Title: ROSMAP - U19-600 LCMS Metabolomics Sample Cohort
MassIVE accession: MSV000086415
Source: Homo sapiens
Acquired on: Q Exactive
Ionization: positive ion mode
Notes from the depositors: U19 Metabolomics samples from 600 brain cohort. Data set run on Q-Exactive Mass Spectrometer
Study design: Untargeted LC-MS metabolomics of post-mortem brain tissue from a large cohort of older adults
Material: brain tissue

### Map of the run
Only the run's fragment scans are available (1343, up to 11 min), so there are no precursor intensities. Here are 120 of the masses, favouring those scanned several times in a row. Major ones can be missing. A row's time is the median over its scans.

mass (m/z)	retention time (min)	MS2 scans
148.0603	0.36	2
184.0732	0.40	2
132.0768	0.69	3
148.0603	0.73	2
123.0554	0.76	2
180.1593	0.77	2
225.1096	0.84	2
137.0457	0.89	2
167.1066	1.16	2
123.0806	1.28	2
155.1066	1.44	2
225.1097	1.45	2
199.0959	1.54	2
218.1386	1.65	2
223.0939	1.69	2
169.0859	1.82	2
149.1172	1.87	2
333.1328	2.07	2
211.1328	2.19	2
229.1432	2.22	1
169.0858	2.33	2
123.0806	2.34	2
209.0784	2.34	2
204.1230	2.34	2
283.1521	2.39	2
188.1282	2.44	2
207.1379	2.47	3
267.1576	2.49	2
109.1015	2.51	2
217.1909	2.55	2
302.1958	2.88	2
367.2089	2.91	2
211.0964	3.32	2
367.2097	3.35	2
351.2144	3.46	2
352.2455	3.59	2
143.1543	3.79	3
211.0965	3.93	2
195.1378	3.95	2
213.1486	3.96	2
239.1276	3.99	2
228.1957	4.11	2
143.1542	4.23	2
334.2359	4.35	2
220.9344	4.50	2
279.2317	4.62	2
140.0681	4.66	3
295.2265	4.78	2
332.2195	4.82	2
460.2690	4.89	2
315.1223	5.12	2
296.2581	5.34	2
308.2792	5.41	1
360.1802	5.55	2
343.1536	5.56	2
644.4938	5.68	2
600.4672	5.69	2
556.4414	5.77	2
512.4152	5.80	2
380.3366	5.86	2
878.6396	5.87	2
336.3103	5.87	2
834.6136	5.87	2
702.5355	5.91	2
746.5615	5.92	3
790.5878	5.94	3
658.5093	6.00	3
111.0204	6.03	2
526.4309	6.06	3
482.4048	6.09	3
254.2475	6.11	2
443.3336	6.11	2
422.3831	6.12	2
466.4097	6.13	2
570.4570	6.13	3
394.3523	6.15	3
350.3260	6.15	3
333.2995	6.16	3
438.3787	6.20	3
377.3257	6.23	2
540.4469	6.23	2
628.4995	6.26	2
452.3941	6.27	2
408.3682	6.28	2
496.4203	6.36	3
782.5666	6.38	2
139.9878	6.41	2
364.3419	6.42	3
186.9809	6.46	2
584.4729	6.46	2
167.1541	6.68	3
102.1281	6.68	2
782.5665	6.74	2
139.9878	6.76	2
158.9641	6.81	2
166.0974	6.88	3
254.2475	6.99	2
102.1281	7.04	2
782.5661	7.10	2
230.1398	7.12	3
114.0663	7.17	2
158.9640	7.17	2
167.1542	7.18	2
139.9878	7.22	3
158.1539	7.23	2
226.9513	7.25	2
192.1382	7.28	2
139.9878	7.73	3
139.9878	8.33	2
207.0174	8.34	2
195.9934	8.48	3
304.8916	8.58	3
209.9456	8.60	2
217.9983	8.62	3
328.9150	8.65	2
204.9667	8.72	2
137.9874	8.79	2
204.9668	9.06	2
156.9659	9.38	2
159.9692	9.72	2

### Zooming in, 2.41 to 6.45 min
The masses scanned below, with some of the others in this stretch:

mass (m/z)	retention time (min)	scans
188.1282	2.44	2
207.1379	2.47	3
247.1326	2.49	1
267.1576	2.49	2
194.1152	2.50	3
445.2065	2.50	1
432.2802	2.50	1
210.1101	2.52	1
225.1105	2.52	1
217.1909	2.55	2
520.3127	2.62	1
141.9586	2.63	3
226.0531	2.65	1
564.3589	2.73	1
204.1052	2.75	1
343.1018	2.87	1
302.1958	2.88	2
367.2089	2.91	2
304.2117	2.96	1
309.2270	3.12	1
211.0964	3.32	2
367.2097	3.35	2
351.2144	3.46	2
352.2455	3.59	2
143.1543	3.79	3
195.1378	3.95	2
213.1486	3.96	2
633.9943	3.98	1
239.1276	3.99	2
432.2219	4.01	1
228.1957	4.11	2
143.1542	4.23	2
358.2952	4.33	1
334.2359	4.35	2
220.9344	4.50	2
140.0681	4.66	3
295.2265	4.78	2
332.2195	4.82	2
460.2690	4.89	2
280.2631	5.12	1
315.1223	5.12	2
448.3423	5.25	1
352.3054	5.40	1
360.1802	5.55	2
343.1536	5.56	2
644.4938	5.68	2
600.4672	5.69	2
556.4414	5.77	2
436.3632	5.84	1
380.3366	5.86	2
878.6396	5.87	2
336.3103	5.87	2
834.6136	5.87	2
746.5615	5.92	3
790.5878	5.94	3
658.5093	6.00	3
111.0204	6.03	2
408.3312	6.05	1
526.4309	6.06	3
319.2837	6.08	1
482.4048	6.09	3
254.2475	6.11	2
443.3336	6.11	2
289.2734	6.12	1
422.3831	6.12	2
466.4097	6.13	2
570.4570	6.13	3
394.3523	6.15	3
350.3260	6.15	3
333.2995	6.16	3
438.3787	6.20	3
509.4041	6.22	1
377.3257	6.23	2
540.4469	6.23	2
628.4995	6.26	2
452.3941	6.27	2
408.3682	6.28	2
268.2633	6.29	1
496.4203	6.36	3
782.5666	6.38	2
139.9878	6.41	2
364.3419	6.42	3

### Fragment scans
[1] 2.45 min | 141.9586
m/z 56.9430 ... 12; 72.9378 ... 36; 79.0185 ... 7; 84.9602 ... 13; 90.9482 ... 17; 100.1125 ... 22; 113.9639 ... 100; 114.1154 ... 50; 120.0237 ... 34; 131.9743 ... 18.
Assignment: Likely inorganic or metal-containing ion. (p = 0.80)

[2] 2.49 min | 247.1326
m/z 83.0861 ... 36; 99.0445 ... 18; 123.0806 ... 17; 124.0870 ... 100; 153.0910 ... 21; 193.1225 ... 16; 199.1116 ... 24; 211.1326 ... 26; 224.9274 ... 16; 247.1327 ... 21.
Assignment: Composition C15H19O3+; not identified further. (p = 0.99).
Peak assignments: 247.1327: precursor; 199.1116: C14H15O+ (loss of CH4O2); 193.1225: C12H17O2+ (loss of C3H2O); 153.0910: C9H13O2+ (loss of C6H6O); 123.0806: C8H11O+; 99.0445: C5H7O2+; 83.0861: C6H11+

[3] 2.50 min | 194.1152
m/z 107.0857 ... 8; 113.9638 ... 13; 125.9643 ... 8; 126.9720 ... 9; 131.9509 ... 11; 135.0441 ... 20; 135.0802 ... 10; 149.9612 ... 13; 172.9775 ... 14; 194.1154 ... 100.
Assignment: Likely inorganic or metal-containing ion. This scan alone may not settle the call. (p = 0.78)

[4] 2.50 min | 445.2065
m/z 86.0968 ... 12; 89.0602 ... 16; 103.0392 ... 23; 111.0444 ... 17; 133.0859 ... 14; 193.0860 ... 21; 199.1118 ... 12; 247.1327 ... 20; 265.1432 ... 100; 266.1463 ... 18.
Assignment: Precursor loses C6H12O6 to 265.1432. Fragments with one fitting formula: 133.0859 C6H13O3+, 111.0444 C6H7O2+, 103.0392 C4H7O3+, 89.0602 C4H9O2+, 86.0968 C5H12N+. Possible markers: 89.0602 (polyethylene glycol unit).

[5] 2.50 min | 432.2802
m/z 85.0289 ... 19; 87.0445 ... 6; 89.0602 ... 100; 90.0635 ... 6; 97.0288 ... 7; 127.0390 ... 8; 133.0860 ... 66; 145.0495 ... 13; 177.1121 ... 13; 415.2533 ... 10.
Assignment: [M+NH4]+ of C18H38O10; best candidate, uncertain: Nonaethylene glycol, OCCOCCOCCOCCOCCOCCOCCOCCOCCO. (p = 0.68). Class: Organooxygen compounds.
Peak assignments: 177.1121: C8H17O4+; 145.0495: C6H9O4+; 133.0860: C6H13O3+; 127.0390: C6H7O3+; 97.0288: C5H5O2+; 89.0602: C4H9O2+; 87.0445: C4H7O2+; 85.0289: C4H5O2+
Chance of each structure for C18H38O10 [M+NH4]+: Nonaethylene glycol, OCCOCCOCCOCCOCCOCCOCCOCCOCCO: 0.68; none of these: 0.32

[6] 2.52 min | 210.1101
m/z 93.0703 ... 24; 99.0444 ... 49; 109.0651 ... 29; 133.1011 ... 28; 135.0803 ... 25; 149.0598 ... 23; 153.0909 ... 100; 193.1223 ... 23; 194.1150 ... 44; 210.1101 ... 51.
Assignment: Ion formula probably C9H17NNaO3+. Another ion of the same compound would help confirm this. (p = 0.53).
Peak assignments: 210.1101: precursor; 153.0909: C9H13O2+; 135.0803: C9H11O+; 109.0651: C7H9O+; 99.0444: C5H7O2+; 93.0703: C7H9+

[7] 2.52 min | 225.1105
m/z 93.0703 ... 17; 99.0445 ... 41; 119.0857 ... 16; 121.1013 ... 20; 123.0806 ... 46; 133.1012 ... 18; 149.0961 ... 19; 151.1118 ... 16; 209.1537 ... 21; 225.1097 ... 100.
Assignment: Precursor loses C2H2O3 to 151.1118. Fragments with one fitting formula: 151.1118 C10H15O+, 149.0961 C10H13O+, 133.1012 C10H13+, 123.0806 C8H11O+, 121.1013 C9H13+, 119.0857 C9H11+, 99.0445 C5H7O2+.

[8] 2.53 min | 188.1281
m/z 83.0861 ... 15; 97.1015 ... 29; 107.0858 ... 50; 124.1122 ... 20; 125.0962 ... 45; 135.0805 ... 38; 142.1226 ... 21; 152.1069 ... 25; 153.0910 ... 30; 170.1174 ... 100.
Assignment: [M+H]+ of C9H17NO3; best candidate, uncertain: 9-amino-9-oxononanoic acid, NC(=O)CCCCCCCC(=O)O. (p = 0.51).
Peak assignments: 170.1174: C9H16NO2+ (loss of H2O); 153.0910: C9H13O2+ (loss of H2O + NH3); 152.1069: C9H14NO+ (loss of 2 H2O); 142.1226: C8H16NO+ (loss of CH2O2); 135.0805: C9H11O+ (loss of 2 H2O + NH3); 125.0962: C8H13O+ (loss of CH5NO2); 124.1122: C8H14N+ (loss of CH2O2 + H2O); 107.0858: C8H11+; 97.1015: C7H13+ (loss of C2H5NO3); 83.0861: C6H11+
Chance of each structure for C9H17NO3 [M+H]+: 9-amino-9-oxononanoic acid, NC(=O)CCCCCCCC(=O)O: 0.51; 8-amino-7-oxononanoic acid, CC(N)C(=O)CCCCCC(=O)O: 0.07; 8-amino-2-methyl-8-oxooctanoic acid, CC(CCCCCC(N)=O)C(=O)O: 0.05; none of these: 0.37

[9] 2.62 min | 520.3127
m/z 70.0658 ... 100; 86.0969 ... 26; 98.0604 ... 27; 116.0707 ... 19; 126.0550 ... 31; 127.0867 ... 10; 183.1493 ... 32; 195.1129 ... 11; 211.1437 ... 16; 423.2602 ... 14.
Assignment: Likely formula C26H41N5O6 ([M+H]+, ion C26H42N5O6+). (p = 0.97).
Peak assignments: 423.2602: C21H35N4O5+ (loss of C5H7NO); 211.1437: C11H19N2O2+; 195.1129: C10H15N2O2+; 183.1493: C10H19N2O+; 127.0867: C6H11N2O+; 126.0550: C6H8NO2+; 116.0707: C5H10NO2+; 98.0604: C5H8NO+; 86.0969: C5H12N+; 70.0658: C4H8N+
Chance of each structure for C26H41N5O6 [M+H]+: CC(C)CC(NC(=O)C1CCCN1C(=O)C1CCCN1C(=O)C1CCCN1)C(=O)N1CCCC1C(=O)O (in silico): 0.11; none of these: 0.89

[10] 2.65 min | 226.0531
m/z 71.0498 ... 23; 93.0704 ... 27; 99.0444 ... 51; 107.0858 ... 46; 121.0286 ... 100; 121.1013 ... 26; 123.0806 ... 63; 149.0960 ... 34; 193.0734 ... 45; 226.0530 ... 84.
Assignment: Formula only (level 4): C10H11NO3S, [M+H]+.
Peak assignments: 226.0530: precursor; 193.0734: C10H11NO3+•; 123.0806: C8H11O+; 121.0286: C7H5O2+; 107.0858: C8H11+; 99.0444: C5H7O2+; 93.0704: C7H9+; 71.0498: C4H7O+

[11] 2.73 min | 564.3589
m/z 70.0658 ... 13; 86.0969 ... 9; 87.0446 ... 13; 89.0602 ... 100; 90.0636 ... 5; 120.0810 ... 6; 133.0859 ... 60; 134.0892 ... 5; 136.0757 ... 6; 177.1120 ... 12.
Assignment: Composition C24H54NO13+; not identified further. (p = 1.00).
Peak assignments: 177.1120: C8H17O4+; 133.0859: C6H13O3+; 89.0602: C4H9O2+; 87.0446: C4H7O2+

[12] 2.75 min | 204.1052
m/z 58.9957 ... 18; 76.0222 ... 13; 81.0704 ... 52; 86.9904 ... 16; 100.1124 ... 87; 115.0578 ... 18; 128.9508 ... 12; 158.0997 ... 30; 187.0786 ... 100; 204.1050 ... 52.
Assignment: Likely formula C9H17NO2S ([M+H]+, ion C9H18NO2S+). (p = 0.97). Class: Carboxylic acids and derivatives.
Peak assignments: 204.1050: precursor; 187.0786: C9H15O2S+ (loss of NH3); 158.0997: C8H16NS+ (loss of CH2O2); 115.0578: C6H11S+ (loss of C3H7NO2); 100.1124: C6H14N+; 86.9904: C3H3OS+; 81.0704: C6H9+; 76.0222: C2H6NS+; 58.9957: C2H3S+
Chance of each structure for C9H17NO2S [M+H]+: 2-pentyl-1,3-thiazolidine-4-carboxylic acid, CCCCCC1NC(C(=O)O)CS1: 0.27; 2-pentan-2-yl-1,3-thiazolidine-4-carboxylic acid, CCCC(C)C1NC(C(=O)O)CS1: 0.12; CC(C)CCC1NC(C(=O)O)CS1 (in silico): 0.04; CCC(C)CC1NC(C(=O)O)CS1 (in silico): 0.03; none of these: 0.54

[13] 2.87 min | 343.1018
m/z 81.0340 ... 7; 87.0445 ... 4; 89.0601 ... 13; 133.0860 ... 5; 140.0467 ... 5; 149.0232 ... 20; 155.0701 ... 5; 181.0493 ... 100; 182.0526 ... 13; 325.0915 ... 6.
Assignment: Composition C15H19O9+; not identified further. (p = 0.95).
Peak assignments: 181.0493: C9H9O4+; 155.0701: C8H11O3+; 149.0232: C8H5O3+; 133.0860: C6H13O3+; 89.0601: C4H9O2+; 87.0445: C4H7O2+; 81.0340: C5H5O+

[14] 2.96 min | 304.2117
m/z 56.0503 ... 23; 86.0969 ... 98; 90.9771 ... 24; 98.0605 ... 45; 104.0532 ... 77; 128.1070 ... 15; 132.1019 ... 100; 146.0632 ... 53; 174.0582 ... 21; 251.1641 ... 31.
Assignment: Likely formula C15H29NO5 ([M+H]+, ion C15H30NO5+). (p = 0.94). Class: Carboxylic acids and derivatives.
Peak assignments: 251.1641: C15H23O3+ (loss of 2 H2O + NH3); 132.1019: C6H14NO2+; 128.1070: C7H14NO+; 98.0605: C5H8NO+; 86.0969: C5H12N+; 56.0503: C3H6N+

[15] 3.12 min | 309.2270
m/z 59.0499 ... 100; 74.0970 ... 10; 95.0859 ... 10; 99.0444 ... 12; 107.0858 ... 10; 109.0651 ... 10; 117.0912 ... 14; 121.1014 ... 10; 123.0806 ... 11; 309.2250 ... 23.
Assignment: Likely formula C15H32O6 ([M+H]+, ion C15H33O6+). (p = 0.95). Class: Organooxygen compounds.
Peak assignments: 309.2250: precursor; 123.0806: C8H11O+; 121.1014: C9H13+; 117.0912: C6H13O2+; 109.0651: C7H9O+; 107.0858: C8H11+; 99.0444: C5H7O2+; 95.0859: C7H11+; 59.0499: C3H7O+
Chance of each structure for C15H32O6 [M+H]+: PPG (5), CC(O)COC(C)COC(C)COC(C)COC(C)CO: 0.12; none of these: 0.88

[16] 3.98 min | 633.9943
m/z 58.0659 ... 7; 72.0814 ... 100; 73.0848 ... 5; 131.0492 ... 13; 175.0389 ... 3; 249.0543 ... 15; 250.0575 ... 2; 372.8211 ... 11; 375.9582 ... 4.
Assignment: C23H12BrF3N7O7+ fits the precursor's mass; [M+H]+ of C23H11BrF3N7O7. Structure not assigned.
Peak assignments: 131.0492: C9H7O+

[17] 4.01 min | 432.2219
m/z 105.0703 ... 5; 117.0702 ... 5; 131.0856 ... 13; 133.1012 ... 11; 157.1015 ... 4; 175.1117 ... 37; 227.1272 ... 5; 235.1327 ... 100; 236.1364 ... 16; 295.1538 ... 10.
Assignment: Likely formula C20H30O9 ([M+NH4]+, ion C20H34NO9+). (p = 0.96). Class: Carboxylic acids and derivatives.
Peak assignments: 295.1538: C16H23O5+; 235.1327: C14H19O3+; 175.1117: C12H15O+; 157.1015: C12H13+; 133.1012: C10H13+; 131.0856: C10H11+; 117.0702: C9H9+; 105.0703: C8H9+

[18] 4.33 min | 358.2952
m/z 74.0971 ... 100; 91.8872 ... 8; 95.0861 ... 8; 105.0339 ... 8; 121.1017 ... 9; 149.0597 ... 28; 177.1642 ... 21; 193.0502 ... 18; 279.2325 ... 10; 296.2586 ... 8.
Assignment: Composition C20H40NO4+; not identified further. (p = 0.94).
Peak assignments: 296.2586: C18H34NO2+ (loss of C2H6O2); 279.2325: C18H31O2+; 177.1642: C13H21+; 149.0597: C9H9O2+; 121.1017: C9H13+; 105.0339: C7H5O+; 95.0861: C7H11+; 74.0971: C4H12N+

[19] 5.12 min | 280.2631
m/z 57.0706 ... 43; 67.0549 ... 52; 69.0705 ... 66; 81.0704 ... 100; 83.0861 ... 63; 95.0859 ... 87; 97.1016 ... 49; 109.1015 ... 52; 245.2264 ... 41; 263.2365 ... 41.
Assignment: Composition C18H34NO+; not identified further. (p = 1.00). Class: Fatty Acyls.
Peak assignments: 245.2264: C18H29+ (loss of H2O + NH3); 109.1015: C8H13+; 97.1016: C7H13+; 95.0859: C7H11+; 83.0861: C6H11+; 81.0704: C6H9+; 69.0705: C5H9+; 67.0549: C5H7+; 57.0706: C4H9+

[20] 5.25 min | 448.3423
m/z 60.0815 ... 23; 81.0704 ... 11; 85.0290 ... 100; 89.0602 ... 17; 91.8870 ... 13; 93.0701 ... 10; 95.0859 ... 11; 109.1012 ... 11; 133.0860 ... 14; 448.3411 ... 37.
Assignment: Composition C27H46NO4+; not identified further. (p = 0.99).
Peak assignments: 448.3411: precursor; 109.1012: C8H13+; 95.0859: C7H11+; 93.0701: C7H9+; 85.0290: C4H5O2+; 81.0704: C6H9+; 60.0815: C3H10N+

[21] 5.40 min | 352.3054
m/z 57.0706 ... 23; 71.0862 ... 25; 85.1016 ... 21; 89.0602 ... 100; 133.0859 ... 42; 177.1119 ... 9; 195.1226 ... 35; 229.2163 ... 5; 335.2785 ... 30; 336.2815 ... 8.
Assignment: Likely formula C18H38O5 ([M+NH4]+, ion C18H42NO5+). (p = 0.96). Class: Organooxygen compounds.
Peak assignments: 195.1226: C8H19O5+; 85.1016: C6H13+; 71.0862: C5H11+; 57.0706: C4H9+
Chance of each structure for C18H38O5 [M+NH4]+: 2-[2-[2-(2-decoxyethoxy)ethoxy]ethoxy]ethanol, CCCCCCCCCCOCCOCCOCCOCCO: 0.37; 2-[2-[2-[2-(8-methylnonoxy)ethoxy]ethoxy]ethoxy]ethanol, CC(C)CCCCCCCOCCOCCOCCOCCO: 0.05; none of these: 0.58

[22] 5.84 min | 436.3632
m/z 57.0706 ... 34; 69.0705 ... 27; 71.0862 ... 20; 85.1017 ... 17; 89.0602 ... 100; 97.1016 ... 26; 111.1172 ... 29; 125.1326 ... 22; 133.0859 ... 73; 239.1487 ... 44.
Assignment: Likely formula C23H46O6 ([M+NH4]+, ion C23H50NO6+). (p = 0.94). Class: Organooxygen compounds.
Peak assignments: 239.1487: C10H23O6+; 125.1326: C9H17+; 111.1172: C8H15+; 97.1016: C7H13+; 85.1017: C6H13+; 71.0862: C5H11+; 69.0705: C5H9+; 57.0706: C4H9+
Chance of each structure for C23H46O6 [M+NH4]+: CCCCCCCCCCCC1COCCOCCOCCOCCOCCO1 (in silico): 0.07; CCCCCCCCCCCC=COCCOCCOCCOCCOCCO (in silico): 0.05; none of these: 0.88

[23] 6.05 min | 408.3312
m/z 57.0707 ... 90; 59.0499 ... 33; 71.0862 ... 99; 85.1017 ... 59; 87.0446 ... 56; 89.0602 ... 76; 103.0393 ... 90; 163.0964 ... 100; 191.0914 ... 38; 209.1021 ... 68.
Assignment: Composition C21H46NO6+; not identified further. (p = 0.99). Class: Carboxylic acids and derivatives.
Peak assignments: 209.1021: C8H17O6+; 191.0914: C8H15O5+; 163.0964: C7H15O4+; 103.0393: C4H7O3+; 87.0446: C4H7O2+; 85.1017: C6H13+; 71.0862: C5H11+; 59.0499: C3H7O+; 57.0707: C4H9+

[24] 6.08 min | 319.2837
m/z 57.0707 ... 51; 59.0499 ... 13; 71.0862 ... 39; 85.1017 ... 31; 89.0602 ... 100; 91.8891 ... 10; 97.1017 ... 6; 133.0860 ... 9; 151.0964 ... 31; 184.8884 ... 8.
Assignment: Triethylene Glycol Monododecyl Ether, C18H38O4, [M+H]+, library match (level 2). SMILES CCCCCCCCCCCCOCCOCCOCCO Chain isomers are possible.
Peak assignments: 151.0964: C6H15O4+; 97.1017: C7H13+; 85.1017: C6H13+; 71.0862: C5H11+; 57.0707: C4H9+

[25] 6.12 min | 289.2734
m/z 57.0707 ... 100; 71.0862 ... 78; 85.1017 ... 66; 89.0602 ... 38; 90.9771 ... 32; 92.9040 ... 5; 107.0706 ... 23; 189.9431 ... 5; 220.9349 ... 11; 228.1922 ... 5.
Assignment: Likely formula C17H36O3 ([M+H]+, ion C17H37O3+). (p = 0.97). Class: Organooxygen compounds.
Peak assignments: 107.0706: C4H11O3+; 85.1017: C6H13+; 71.0862: C5H11+; 57.0707: C4H9+

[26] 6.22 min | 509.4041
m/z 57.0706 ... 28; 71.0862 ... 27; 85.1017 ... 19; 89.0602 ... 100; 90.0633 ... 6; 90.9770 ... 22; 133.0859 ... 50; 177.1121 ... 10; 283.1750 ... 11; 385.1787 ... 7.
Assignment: Likely formula C27H56O8 ([M+H]+, ion C27H57O8+). (p = 0.95). Class: Organooxygen compounds.
Peak assignments: 283.1750: C12H27O7+; 85.1017: C6H13+; 71.0862: C5H11+; 57.0706: C4H9+

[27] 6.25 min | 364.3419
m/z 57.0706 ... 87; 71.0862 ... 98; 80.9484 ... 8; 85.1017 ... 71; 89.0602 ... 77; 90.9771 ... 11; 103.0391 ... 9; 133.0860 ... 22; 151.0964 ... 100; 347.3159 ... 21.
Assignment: Likely formula C20H42O4 ([M+NH4]+, ion C20H46NO4+). (p = 0.99). Class: Organooxygen compounds.
Peak assignments: 347.3159: C20H43O4+ (loss of NH3); 151.0964: C6H15O4+; 103.0391: C4H7O3+; 85.1017: C6H13+; 71.0862: C5H11+; 57.0706: C4H9+
Chance of each structure for C20H42O4 [M+NH4]+: 2-[2-(2-tetradecoxyethoxy)ethoxy]ethanol, CCCCCCCCCCCCCCOCCOCCOCCO: 0.44; none of these: 0.56

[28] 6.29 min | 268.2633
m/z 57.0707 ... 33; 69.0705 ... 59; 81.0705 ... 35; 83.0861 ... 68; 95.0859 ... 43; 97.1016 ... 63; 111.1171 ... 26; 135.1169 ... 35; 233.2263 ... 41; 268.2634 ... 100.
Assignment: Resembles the [M+H]+ spectrum of FA 18:1 amide (m/z 282.2791); the precursor differs by -CH2. That gives C17H33NO ([M+H]+). Probably one CH2 fewer (demethylated form or lower homolog); the site is not known.
Peak assignments: 268.2634: precursor; 233.2263: C17H29+ (loss of H2O + NH3); 135.1169: C10H15+; 111.1171: C8H15+; 97.1016: C7H13+; 95.0859: C7H11+; 83.0861: C6H11+; 81.0705: C6H9+; 69.0705: C5H9+; 57.0707: C4H9+

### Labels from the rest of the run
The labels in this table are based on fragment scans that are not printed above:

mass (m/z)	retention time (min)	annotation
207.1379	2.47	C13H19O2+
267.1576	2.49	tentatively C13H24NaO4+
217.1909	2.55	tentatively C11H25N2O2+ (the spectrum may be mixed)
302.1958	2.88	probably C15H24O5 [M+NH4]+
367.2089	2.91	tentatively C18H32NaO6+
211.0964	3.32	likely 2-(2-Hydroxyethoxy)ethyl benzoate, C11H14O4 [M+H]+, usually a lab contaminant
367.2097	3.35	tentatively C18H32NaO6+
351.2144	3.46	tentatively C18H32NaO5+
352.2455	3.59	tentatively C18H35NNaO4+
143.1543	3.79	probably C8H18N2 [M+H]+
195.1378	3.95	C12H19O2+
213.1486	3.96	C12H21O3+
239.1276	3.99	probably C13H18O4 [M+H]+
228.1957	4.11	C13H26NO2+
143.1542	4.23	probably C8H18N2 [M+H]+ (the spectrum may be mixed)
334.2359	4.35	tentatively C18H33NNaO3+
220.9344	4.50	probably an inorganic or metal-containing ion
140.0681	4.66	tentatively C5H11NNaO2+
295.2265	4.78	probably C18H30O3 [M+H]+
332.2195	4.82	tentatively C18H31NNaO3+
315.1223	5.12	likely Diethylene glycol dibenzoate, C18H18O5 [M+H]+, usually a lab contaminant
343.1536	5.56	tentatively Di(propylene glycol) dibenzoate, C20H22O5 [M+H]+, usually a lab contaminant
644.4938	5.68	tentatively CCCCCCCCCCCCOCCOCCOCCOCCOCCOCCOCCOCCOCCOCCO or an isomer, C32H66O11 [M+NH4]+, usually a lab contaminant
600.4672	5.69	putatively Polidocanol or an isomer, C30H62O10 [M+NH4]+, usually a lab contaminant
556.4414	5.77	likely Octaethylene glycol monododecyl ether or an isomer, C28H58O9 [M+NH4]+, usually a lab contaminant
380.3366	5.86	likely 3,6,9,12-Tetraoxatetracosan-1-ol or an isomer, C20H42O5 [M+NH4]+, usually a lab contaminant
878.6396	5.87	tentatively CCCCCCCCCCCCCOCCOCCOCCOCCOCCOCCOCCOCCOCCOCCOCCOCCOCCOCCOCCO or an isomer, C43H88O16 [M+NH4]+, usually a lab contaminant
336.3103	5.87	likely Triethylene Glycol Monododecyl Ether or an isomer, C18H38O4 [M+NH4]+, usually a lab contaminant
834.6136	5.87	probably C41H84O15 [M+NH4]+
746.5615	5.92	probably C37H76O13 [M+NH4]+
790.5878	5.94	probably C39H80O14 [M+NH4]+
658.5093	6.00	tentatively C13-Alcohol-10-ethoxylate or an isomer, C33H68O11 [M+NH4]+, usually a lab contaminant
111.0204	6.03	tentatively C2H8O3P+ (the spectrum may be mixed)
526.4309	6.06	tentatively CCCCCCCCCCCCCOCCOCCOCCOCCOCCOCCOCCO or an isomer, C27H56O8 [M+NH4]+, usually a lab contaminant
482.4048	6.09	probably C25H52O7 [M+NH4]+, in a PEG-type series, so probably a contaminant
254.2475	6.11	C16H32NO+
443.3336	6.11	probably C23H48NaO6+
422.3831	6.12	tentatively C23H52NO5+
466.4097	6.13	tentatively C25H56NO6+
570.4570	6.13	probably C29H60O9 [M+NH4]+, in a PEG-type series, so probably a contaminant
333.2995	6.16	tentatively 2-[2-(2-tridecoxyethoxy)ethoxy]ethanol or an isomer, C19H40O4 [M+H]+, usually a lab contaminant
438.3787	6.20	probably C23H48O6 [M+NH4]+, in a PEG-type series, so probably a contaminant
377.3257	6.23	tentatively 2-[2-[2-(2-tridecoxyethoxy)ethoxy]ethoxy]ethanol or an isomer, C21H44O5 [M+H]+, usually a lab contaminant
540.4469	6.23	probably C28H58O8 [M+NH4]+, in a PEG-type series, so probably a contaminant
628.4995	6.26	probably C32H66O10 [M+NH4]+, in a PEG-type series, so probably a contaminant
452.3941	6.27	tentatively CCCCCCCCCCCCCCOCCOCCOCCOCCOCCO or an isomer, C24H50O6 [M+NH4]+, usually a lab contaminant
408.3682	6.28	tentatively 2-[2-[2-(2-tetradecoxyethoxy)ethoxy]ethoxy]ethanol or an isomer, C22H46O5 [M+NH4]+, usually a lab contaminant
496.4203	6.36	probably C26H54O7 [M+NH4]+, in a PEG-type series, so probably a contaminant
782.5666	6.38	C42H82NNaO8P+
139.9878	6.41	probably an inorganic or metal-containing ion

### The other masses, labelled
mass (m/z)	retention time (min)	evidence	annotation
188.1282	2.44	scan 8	tentatively 9-amino-9-oxononanoic acid, C9H17NO3 [M+H]+
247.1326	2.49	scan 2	C15H19O3+
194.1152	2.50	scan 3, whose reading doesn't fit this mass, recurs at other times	unknown (perhaps background, or a peak's tail)
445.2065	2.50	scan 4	unknown
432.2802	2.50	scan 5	tentatively Nonaethylene glycol, C18H38O10 [M+NH4]+, usually a lab contaminant
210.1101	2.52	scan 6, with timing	probably [M+Na]+ of the molecule that gives 188.1282 (tentatively 9-amino-9-oxononanoic acid)
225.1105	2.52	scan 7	unknown
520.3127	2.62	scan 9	probably C26H41N5O6 [M+H]+
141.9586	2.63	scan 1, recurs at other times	probably an inorganic or metal-containing ion (perhaps background, or a peak's tail)
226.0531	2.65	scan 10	probably C10H11NO3S [M+H]+
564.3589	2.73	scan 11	C24H54NO13+
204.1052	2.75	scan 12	probably C9H17NO2S [M+H]+
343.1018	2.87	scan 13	C15H19O9+
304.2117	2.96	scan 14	probably C15H29NO5 [M+H]+
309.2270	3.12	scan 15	probably C15H32O6 [M+H]+
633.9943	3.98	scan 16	probably C23H11BrF3N7O7 [M+H]+
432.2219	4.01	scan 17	probably C20H30O9 [M+NH4]+
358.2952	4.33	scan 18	C20H40NO4+
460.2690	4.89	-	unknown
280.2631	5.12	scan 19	C18H34NO+
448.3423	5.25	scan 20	C27H46NO4+
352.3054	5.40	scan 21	probably C18H38O5 [M+NH4]+
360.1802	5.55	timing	probably [M+NH4]+ of the molecule that gives 343.1536 (tentatively Di(propylene glycol) dibenzoate), usually a lab contaminant
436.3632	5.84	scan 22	probably C23H46O6 [M+NH4]+
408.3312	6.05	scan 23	C21H46NO6+, in a PEG-type series, so probably a contaminant
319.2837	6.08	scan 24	putatively Triethylene Glycol Monododecyl Ether or an isomer, C18H38O4 [M+H]+, usually a lab contaminant
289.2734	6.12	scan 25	probably C17H36O3 [M+H]+
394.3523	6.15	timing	probably [M+NH4]+ of the molecule that gives 377.3257 (C21H44O5), usually a lab contaminant
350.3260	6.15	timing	probably [M+NH4]+ of the molecule that gives 333.2995 (tentatively 2-[2-(2-tridecoxyethoxy)ethoxy]ethanol or an isomer), usually a lab contaminant
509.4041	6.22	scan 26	probably C27H56O8 [M+H]+
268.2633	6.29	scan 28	probably C17H33NO [M+H]+
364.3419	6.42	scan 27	probably C20H42O4 [M+NH4]+, in a PEG-type series, so probably a contaminant

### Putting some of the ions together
- At 2.44 min, 2 masses probably come from one molecule, tentatively 9-amino-9-oxononanoic acid (C9H17NO3): 188.1282 [M+H]+ and 210.1101 [M+Na]+.
- At 5.56 min, 2 masses probably come from one molecule, tentatively Di(propylene glycol) dibenzoate (C20H22O5), usually a lab contaminant: 343.1536 [M+H]+ and 360.1802 [M+NH4]+.
- At 6.16 min, 2 masses probably come from one molecule, tentatively 2-[2-(2-tridecoxyethoxy)ethoxy]ethanol or an isomer (C19H40O4), usually a lab contaminant: 333.2995 [M+H]+ and 350.3260 [M+NH4]+.
- At 6.23 min, 2 masses probably come from one molecule, tentatively 2-[2-[2-(2-tridecoxyethoxy)ethoxy]ethoxy]ethanol or an isomer (C21H44O5), usually a lab contaminant: 377.3257 [M+H]+ and 394.3523 [M+NH4]+.